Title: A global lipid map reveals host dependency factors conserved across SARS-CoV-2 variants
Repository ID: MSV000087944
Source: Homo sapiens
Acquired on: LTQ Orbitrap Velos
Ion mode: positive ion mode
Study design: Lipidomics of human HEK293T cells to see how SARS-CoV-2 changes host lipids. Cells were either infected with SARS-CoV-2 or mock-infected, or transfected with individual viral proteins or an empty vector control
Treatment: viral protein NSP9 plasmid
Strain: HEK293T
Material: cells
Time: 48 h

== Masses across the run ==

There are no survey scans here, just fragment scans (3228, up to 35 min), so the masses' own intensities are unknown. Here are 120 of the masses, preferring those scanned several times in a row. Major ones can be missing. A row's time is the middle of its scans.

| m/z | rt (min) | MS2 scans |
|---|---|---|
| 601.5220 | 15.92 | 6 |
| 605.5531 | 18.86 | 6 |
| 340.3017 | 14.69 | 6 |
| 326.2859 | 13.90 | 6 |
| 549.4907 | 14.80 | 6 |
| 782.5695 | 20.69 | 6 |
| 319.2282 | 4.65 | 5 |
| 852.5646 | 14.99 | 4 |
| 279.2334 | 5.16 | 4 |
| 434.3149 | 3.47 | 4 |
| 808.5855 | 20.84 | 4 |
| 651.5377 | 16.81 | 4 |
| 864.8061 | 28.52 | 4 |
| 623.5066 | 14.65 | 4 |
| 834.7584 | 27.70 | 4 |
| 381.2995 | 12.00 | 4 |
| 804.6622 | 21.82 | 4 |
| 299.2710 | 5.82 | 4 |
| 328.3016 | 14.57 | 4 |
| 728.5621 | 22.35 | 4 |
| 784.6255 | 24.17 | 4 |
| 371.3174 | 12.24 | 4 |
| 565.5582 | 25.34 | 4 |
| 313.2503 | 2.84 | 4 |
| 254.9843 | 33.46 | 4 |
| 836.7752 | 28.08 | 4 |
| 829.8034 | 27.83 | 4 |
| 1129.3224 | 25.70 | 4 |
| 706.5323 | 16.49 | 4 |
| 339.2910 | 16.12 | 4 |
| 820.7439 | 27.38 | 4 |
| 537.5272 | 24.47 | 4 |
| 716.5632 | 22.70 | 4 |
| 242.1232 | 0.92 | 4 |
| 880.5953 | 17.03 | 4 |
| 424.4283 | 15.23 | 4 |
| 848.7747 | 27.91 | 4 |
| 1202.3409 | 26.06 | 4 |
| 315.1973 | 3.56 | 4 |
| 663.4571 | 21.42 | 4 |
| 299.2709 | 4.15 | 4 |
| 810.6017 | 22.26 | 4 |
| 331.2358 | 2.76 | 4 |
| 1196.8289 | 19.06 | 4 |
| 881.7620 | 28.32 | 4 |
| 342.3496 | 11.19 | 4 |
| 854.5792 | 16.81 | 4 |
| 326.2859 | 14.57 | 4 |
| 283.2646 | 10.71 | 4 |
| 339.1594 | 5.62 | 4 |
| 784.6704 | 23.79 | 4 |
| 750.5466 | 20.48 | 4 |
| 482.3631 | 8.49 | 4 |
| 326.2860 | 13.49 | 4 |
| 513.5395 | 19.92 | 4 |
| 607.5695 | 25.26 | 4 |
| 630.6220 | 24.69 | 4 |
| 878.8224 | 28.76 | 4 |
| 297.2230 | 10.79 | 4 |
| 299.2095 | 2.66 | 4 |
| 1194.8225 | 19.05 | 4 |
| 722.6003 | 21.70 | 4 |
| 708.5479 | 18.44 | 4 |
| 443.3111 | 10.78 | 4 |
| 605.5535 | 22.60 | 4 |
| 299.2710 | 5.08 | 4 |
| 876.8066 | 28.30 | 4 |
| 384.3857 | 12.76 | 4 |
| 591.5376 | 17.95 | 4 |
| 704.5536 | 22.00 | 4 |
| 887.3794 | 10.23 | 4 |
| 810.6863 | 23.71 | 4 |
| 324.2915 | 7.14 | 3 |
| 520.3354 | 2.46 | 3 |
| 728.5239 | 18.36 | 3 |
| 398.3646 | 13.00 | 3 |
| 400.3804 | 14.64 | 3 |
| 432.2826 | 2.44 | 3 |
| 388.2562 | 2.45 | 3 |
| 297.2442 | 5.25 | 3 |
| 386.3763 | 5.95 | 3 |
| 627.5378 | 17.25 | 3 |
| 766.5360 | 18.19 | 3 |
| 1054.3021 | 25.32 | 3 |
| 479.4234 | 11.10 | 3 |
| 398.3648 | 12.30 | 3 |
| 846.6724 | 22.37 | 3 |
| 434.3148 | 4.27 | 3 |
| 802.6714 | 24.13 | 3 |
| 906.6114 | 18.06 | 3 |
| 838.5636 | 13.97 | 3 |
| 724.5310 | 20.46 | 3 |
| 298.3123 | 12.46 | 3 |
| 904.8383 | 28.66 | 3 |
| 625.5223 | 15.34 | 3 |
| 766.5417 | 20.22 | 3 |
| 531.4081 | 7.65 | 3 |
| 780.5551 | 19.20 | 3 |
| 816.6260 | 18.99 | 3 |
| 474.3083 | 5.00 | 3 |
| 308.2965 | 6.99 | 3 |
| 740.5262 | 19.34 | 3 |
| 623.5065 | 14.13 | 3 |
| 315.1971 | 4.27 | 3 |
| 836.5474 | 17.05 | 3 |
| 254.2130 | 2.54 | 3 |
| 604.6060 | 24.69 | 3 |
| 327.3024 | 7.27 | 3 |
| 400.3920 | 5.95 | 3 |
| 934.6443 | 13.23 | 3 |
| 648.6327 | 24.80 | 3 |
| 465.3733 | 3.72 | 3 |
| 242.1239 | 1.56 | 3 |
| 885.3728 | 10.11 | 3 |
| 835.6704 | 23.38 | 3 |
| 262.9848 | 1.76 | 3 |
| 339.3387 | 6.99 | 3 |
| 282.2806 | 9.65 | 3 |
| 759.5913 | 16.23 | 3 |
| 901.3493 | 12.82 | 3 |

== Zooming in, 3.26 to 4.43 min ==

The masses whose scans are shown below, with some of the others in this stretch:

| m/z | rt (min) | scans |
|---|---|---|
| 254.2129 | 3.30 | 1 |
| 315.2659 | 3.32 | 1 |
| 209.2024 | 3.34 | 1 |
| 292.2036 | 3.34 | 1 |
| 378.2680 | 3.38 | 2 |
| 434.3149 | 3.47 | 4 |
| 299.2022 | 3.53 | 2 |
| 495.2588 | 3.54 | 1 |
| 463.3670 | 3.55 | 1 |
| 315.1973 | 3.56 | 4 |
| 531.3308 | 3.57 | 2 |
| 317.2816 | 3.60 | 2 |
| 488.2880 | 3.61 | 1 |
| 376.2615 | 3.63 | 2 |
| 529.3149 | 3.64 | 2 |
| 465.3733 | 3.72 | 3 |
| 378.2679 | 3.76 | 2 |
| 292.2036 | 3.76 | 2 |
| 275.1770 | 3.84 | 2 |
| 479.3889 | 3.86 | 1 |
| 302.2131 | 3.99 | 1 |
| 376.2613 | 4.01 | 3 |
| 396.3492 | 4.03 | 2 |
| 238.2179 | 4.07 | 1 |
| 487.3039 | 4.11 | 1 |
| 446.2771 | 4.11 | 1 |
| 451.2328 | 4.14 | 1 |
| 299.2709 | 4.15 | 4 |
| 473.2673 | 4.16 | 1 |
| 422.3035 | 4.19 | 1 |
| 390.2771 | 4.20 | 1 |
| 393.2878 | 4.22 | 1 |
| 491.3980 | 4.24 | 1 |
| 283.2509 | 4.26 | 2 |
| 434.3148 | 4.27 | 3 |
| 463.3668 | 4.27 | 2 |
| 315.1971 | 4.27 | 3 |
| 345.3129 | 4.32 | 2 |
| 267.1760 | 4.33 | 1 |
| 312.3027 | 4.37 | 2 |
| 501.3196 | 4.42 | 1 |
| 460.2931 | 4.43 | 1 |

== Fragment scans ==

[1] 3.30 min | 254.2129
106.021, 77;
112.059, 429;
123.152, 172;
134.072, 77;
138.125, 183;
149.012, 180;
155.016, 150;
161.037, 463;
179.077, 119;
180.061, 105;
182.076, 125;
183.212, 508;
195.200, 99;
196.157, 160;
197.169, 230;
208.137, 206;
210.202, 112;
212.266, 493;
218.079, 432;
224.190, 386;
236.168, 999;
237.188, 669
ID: Tentative composition C15H28NO2+. This scan alone may not settle the call. Much of the strong signal is not assigned to this ion.

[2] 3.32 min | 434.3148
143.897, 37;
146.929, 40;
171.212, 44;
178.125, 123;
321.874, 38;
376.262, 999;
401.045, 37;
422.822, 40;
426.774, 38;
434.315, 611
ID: Tentative composition C23H40N5O3+. This ion alone may not settle the call. Confidence 0.51.
Assigned peaks: 434.315: C23H40N5O3+ precursor | 376.262: C21H34N3O3+ (C2H6N2 lost) | 171.212: C12H27+

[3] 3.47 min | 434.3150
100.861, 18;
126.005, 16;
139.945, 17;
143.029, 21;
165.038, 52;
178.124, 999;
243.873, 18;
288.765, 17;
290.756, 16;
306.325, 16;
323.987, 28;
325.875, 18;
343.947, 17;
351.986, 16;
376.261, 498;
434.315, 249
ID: Tentative composition C23H40N5O3+. This ion alone may not settle the call. Confidence 0.52.
Assigned peaks: 434.315: C23H40N5O3+ precursor | 376.261: C21H34N3O3+ (C2H6N2 lost) | 178.124: C11H16NO+

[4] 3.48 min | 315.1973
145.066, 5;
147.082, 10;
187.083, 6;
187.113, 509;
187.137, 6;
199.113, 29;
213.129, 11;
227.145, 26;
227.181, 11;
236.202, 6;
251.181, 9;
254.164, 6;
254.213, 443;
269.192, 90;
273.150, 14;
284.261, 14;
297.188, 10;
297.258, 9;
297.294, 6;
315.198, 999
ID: Likely CC(C)c1ccc2c(c1)C(=O)CC1C(C)(C(=O)O)CCCC21C (C20H26O3, [M+H]+). Confidence 0.70. Class: Prenol lipids.
Possible structures for C20H26O3 [M+H]+ (probability): 70% CC(C)c1ccc2c(c1)C(=O)CC1C(C)(C(=O)O)CCCC21C | 6% CC(C)c1ccc2c(c1)CC(=O)C1C(C)(C(=O)O)CCCC21C | 4% CC(C)c1ccc2c(c1)C(=O)CC1C(C)(OC=O)CCCC21C | 3% CC(C)c1ccc2c(c1)C(=O)CC1(C)C(C(=O)O)CCCC21C | 17% not listed
Assigned peaks: 315.198: C20H27O3+ precursor | 269.192: C19H25O+ (CH2O2 lost) | 227.145: C16H19O+ (C4H8O2 lost) | 199.113: C14H15O+ | 187.113: C13H15O+

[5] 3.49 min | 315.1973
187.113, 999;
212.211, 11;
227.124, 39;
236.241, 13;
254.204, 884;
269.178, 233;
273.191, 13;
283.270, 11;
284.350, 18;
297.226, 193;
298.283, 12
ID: Tentative composition C20H27O3+. Confidence 0.89.
Possible structures for C20H26O3 [M+H]+ (probability): 20% CC(C)c1ccc2c(c1)C(=O)CC1C(C)(C(=O)O)CCCC21C | 6% CCC1(CC=C2CCCc3cc(OC)ccc32)C(=O)CCC1O | 74% not listed
Assigned peaks: 254.204: C19H26+• | 187.113: C13H15O+

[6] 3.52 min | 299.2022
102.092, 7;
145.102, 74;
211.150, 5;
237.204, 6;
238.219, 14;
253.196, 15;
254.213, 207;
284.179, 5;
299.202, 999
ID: Tentative composition C20H27O2+.

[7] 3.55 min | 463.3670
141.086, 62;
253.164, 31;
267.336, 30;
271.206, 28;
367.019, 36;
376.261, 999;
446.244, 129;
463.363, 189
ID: Formula candidates: C26H47N4O3+ 0.09.

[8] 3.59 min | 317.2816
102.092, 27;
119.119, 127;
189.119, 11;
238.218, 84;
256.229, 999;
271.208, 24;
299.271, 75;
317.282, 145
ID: Ion C17H37N2O3+, likely [M+H]+ of C17H36N2O3; structure open. Confidence 0.85.
Possible structures for C17H36N2O3 [M+H]+ (probability): 8% O=C(CCCCCCCCCCCO)NCCCNCCO (in silico) | 7% CCCCCCCCCC(O)CC(=O)NCCCNCCO (in silico) | 85% not listed
Assigned peaks: 317.282: C17H37N2O3+ precursor | 299.271: C17H35N2O2+ (H2O lost) | 256.229: C15H30NO2+ (C2H7NO lost) | 238.218: C15H28NO+ | 119.119: C5H15N2O+

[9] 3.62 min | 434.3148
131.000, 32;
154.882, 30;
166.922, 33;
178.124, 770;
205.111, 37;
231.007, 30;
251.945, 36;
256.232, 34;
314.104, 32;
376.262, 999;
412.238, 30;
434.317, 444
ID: Tentative composition C23H40N5O3+. This ion alone may not settle the call. Confidence 0.67.
Assigned peaks: 434.317: C23H40N5O3+ precursor | 376.262: C21H34N3O3+ (C2H6N2 lost) | 178.124: C11H16NO+

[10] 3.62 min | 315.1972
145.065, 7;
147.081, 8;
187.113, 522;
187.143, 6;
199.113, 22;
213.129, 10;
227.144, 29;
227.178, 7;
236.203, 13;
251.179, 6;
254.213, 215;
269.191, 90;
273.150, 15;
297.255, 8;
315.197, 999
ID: Likely CC(C)c1ccc2c(c1)C(=O)CC1C(C)(C(=O)O)CCCC21C (C20H26O3, [M+H]+). Confidence 0.72.
Possible structures for C20H26O3 [M+H]+ (probability): 72% CC(C)c1ccc2c(c1)C(=O)CC1C(C)(C(=O)O)CCCC21C | 6% CC(C)c1ccc2c(c1)CC(=O)C1C(C)(C(=O)O)CCCC21C | 4% CC(C)c1ccc2c(c1)C(=O)CC1C(C)(OC=O)CCCC21C | 3% CC(C)c1ccc2c(c1)C(=O)CC1(C)C(C(=O)O)CCCC21C | 15% not listed
Assigned peaks: 315.197: C20H27O3+ precursor | 269.191: C19H25O+ (CH2O2 lost) | 227.144: C16H19O+ (C4H8O2 lost) | 199.113: C14H15O+ | 187.113: C13H15O+

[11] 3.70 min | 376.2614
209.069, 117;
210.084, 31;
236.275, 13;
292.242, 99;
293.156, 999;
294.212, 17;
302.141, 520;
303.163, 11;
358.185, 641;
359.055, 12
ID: Tentative composition C21H34N3O3+. This scan alone may not settle the call. Much of the strong signal is not assigned to this ion.

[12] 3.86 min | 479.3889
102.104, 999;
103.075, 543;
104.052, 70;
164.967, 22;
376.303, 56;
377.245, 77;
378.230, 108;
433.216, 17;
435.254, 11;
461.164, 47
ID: Formula candidates: C33H51O2+ 0.22; C26H56O5P+ 0.09.

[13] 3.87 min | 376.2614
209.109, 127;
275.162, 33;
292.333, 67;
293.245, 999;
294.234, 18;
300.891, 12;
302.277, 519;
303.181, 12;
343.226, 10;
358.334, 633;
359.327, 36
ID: Tentative composition C21H34N3O3+. This scan alone may not settle the call. Much of the strong signal is not assigned to this ion.

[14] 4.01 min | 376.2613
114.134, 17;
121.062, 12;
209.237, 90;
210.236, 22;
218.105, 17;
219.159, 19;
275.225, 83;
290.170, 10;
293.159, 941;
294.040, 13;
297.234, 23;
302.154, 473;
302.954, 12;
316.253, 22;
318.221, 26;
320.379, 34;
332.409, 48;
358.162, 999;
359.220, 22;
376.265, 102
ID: Tentative composition C21H34N3O3+. This ion alone may not settle the call. Much of the strong signal is not assigned to this ion.

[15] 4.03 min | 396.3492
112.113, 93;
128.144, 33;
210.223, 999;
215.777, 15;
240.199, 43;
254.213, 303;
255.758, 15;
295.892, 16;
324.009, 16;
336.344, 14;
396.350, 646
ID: Tentative composition C24H46NO3+. Confidence 0.84.
Possible structures for C24H45NO3 [M+H]+ (probability): 12% 7-methyl-N-(7-methyl-6-oxotridecyl)-6-oxononanamide, CCCCCCC(C)C(=O)CCCCCNC(=O)CCCCC(=O)C(C)CC | 88% not listed
Assigned peaks: 396.350: C24H46NO3+ precursor | 254.213: C15H28NO2+ | 210.223: C14H28N+ | 112.113: C7H14N+

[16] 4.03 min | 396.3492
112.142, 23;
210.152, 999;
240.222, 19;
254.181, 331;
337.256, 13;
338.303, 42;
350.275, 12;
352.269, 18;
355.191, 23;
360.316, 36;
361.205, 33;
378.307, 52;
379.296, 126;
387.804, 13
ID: Tentative composition C24H46NO3+. This scan alone may not settle the call. Much of the strong signal is not assigned to this ion.

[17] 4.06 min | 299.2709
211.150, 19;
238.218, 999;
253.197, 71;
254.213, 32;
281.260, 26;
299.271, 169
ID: Ion C17H35N2O2+, likely [M+H]+ of C17H34N2O2; structure open. Confidence 0.87.
Possible structures for C17H34N2O2 [M+H]+ (probability): 17% OCCN1CCC(CCCC2CCN(CCO)CC2)CC1 | 14% CCC=CCCCCCCCC(=O)NCCC[N+](C)(C)[O-] (in silico) | 69% not listed
Assigned peaks: 299.271: C17H35N2O2+ precursor | 238.218: C15H28NO+ (C2H7NO lost)

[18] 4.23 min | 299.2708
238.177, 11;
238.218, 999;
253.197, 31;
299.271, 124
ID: Tentative composition C17H35N2O2+. Confidence 0.89.
Assigned peaks: 299.271: C17H35N2O2+ precursor | 238.218: C15H28NO+ (C2H7NO lost)

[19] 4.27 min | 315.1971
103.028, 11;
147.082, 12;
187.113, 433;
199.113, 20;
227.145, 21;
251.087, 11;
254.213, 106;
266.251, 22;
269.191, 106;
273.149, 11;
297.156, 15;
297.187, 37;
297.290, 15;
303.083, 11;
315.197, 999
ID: [M+H]+ of C20H26O3. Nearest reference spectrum 1,4a-dimethyl-9-oxo-7-propan-2-yl-3,4,10,10a-tetrahydro-2H-phenanthrene-1-carboxylic acid, CC(C)c1ccc2c(c1)C(=O)CC1C(C)(C(=O)O)CCCC21C; the fit is partial, so an isomer is as likely.
Assigned peaks: 315.197: C20H27O3+ precursor | 273.149: C17H21O3+ (C3H6 lost) | 269.191: C19H25O+ (CH2O2 lost) | 199.113: C14H15O+ | 187.113: C13H15O+ | 147.082: C10H11O+

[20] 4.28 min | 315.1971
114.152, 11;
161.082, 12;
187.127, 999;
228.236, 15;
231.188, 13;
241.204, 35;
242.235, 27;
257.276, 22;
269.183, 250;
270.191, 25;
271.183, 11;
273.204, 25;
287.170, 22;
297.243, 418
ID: Ion formula C20H27O3+; adduct and structure open. This scan alone may not settle the call. Much of the strong signal is not assigned to this ion.

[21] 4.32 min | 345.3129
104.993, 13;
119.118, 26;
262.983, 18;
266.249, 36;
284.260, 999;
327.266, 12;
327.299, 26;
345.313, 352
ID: Tentative composition C19H41N2O3+. Confidence 0.54.
Possible structures for C19H40N2O3 [M+H]+ (probability): 13% C[N+](C)([O-])CCCNC(=O)CCCCCCCCCCCCCO (in silico) | 87% not listed
Assigned peaks: 345.313: C19H41N2O3+ precursor | 284.260: C17H34NO2+ (C2H7NO lost)

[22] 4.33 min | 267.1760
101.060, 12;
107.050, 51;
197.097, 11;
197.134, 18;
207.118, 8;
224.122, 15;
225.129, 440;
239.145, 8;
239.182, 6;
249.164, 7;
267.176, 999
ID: Ion formula C19H23O+; adduct and structure open. Confidence 1.00.
Assigned peaks: 267.176: C19H23O+ precursor | 225.129: C16H17O+ (C3H6 lost) | 197.134: C15H17+ (C4H6O lost) | 107.050: C7H7O+

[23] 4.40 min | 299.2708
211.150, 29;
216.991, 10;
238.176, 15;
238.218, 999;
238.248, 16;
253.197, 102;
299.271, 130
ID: Tentative composition C17H35N2O2+. Confidence 0.89.
Assigned peaks: 299.271: C17H35N2O2+ precursor | 238.218: C15H28NO+ (C2H7NO lost)

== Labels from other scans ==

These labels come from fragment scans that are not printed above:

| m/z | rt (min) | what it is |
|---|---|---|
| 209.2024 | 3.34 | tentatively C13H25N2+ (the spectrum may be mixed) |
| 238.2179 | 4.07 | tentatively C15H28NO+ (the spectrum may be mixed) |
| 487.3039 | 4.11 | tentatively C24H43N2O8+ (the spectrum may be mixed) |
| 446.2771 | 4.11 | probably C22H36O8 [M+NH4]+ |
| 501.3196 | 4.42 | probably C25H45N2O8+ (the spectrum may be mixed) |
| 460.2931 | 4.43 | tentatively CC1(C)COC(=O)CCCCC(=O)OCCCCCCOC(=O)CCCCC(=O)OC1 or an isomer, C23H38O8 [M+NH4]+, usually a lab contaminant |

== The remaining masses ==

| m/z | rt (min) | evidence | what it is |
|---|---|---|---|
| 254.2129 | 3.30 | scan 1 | tentatively C15H28NO2+ (the spectrum may be mixed) |
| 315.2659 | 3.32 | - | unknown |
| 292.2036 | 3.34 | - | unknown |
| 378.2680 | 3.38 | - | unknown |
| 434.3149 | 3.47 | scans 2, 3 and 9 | tentatively C23H40N5O3+ |
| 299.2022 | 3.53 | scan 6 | tentatively C20H27O2+ |
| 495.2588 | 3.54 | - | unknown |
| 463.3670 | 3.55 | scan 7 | unknown |
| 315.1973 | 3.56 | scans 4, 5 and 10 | likely CC(C)c1ccc2c(c1)C(=O)CC1C(C)(C(=O)O)CCCC21C, C20H26O3 [M+H]+ |
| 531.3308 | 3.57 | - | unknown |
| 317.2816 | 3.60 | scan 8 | probably C17H36N2O3 [M+H]+ |
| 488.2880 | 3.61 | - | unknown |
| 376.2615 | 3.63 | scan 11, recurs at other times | tentatively C21H34N3O3+ (the spectrum may be mixed) (perhaps background, or a peak's tail) |
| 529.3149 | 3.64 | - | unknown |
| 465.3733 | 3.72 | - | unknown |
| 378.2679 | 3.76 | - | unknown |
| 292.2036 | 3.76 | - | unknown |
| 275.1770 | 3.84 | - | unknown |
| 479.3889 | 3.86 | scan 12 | unknown |
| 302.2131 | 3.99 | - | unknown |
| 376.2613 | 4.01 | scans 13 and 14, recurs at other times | tentatively C21H34N3O3+ (the spectrum may be mixed) (perhaps background, or a peak's tail) |
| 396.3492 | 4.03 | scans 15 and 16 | tentatively C24H46NO3+ |
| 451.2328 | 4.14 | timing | probably [M+Na]+ of the molecule that gives 446.2771 (C22H36O8) |
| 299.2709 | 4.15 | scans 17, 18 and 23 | probably C17H34N2O2 [M+H]+ |
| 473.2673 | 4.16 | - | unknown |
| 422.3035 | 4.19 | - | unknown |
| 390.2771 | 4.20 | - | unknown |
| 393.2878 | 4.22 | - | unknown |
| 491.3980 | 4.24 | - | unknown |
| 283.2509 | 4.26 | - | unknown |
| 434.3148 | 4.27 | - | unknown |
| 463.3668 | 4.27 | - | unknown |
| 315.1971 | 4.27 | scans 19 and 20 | tentatively 1,4a-dimethyl-9-oxo-7-propan-2-yl-3,4,10,10a-tetrahydro-2H-phenanthrene-1-carboxylic acid or an isomer, C20H26O3 [M+H]+ |
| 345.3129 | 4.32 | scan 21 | tentatively C19H41N2O3+ |
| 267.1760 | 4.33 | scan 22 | C19H23O+ |
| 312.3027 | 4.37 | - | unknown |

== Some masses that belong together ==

- At 4.11 min, 2 masses probably come from one molecule, C22H36O8: 446.2771 [M+NH4]+ and 451.2328 [M+Na]+.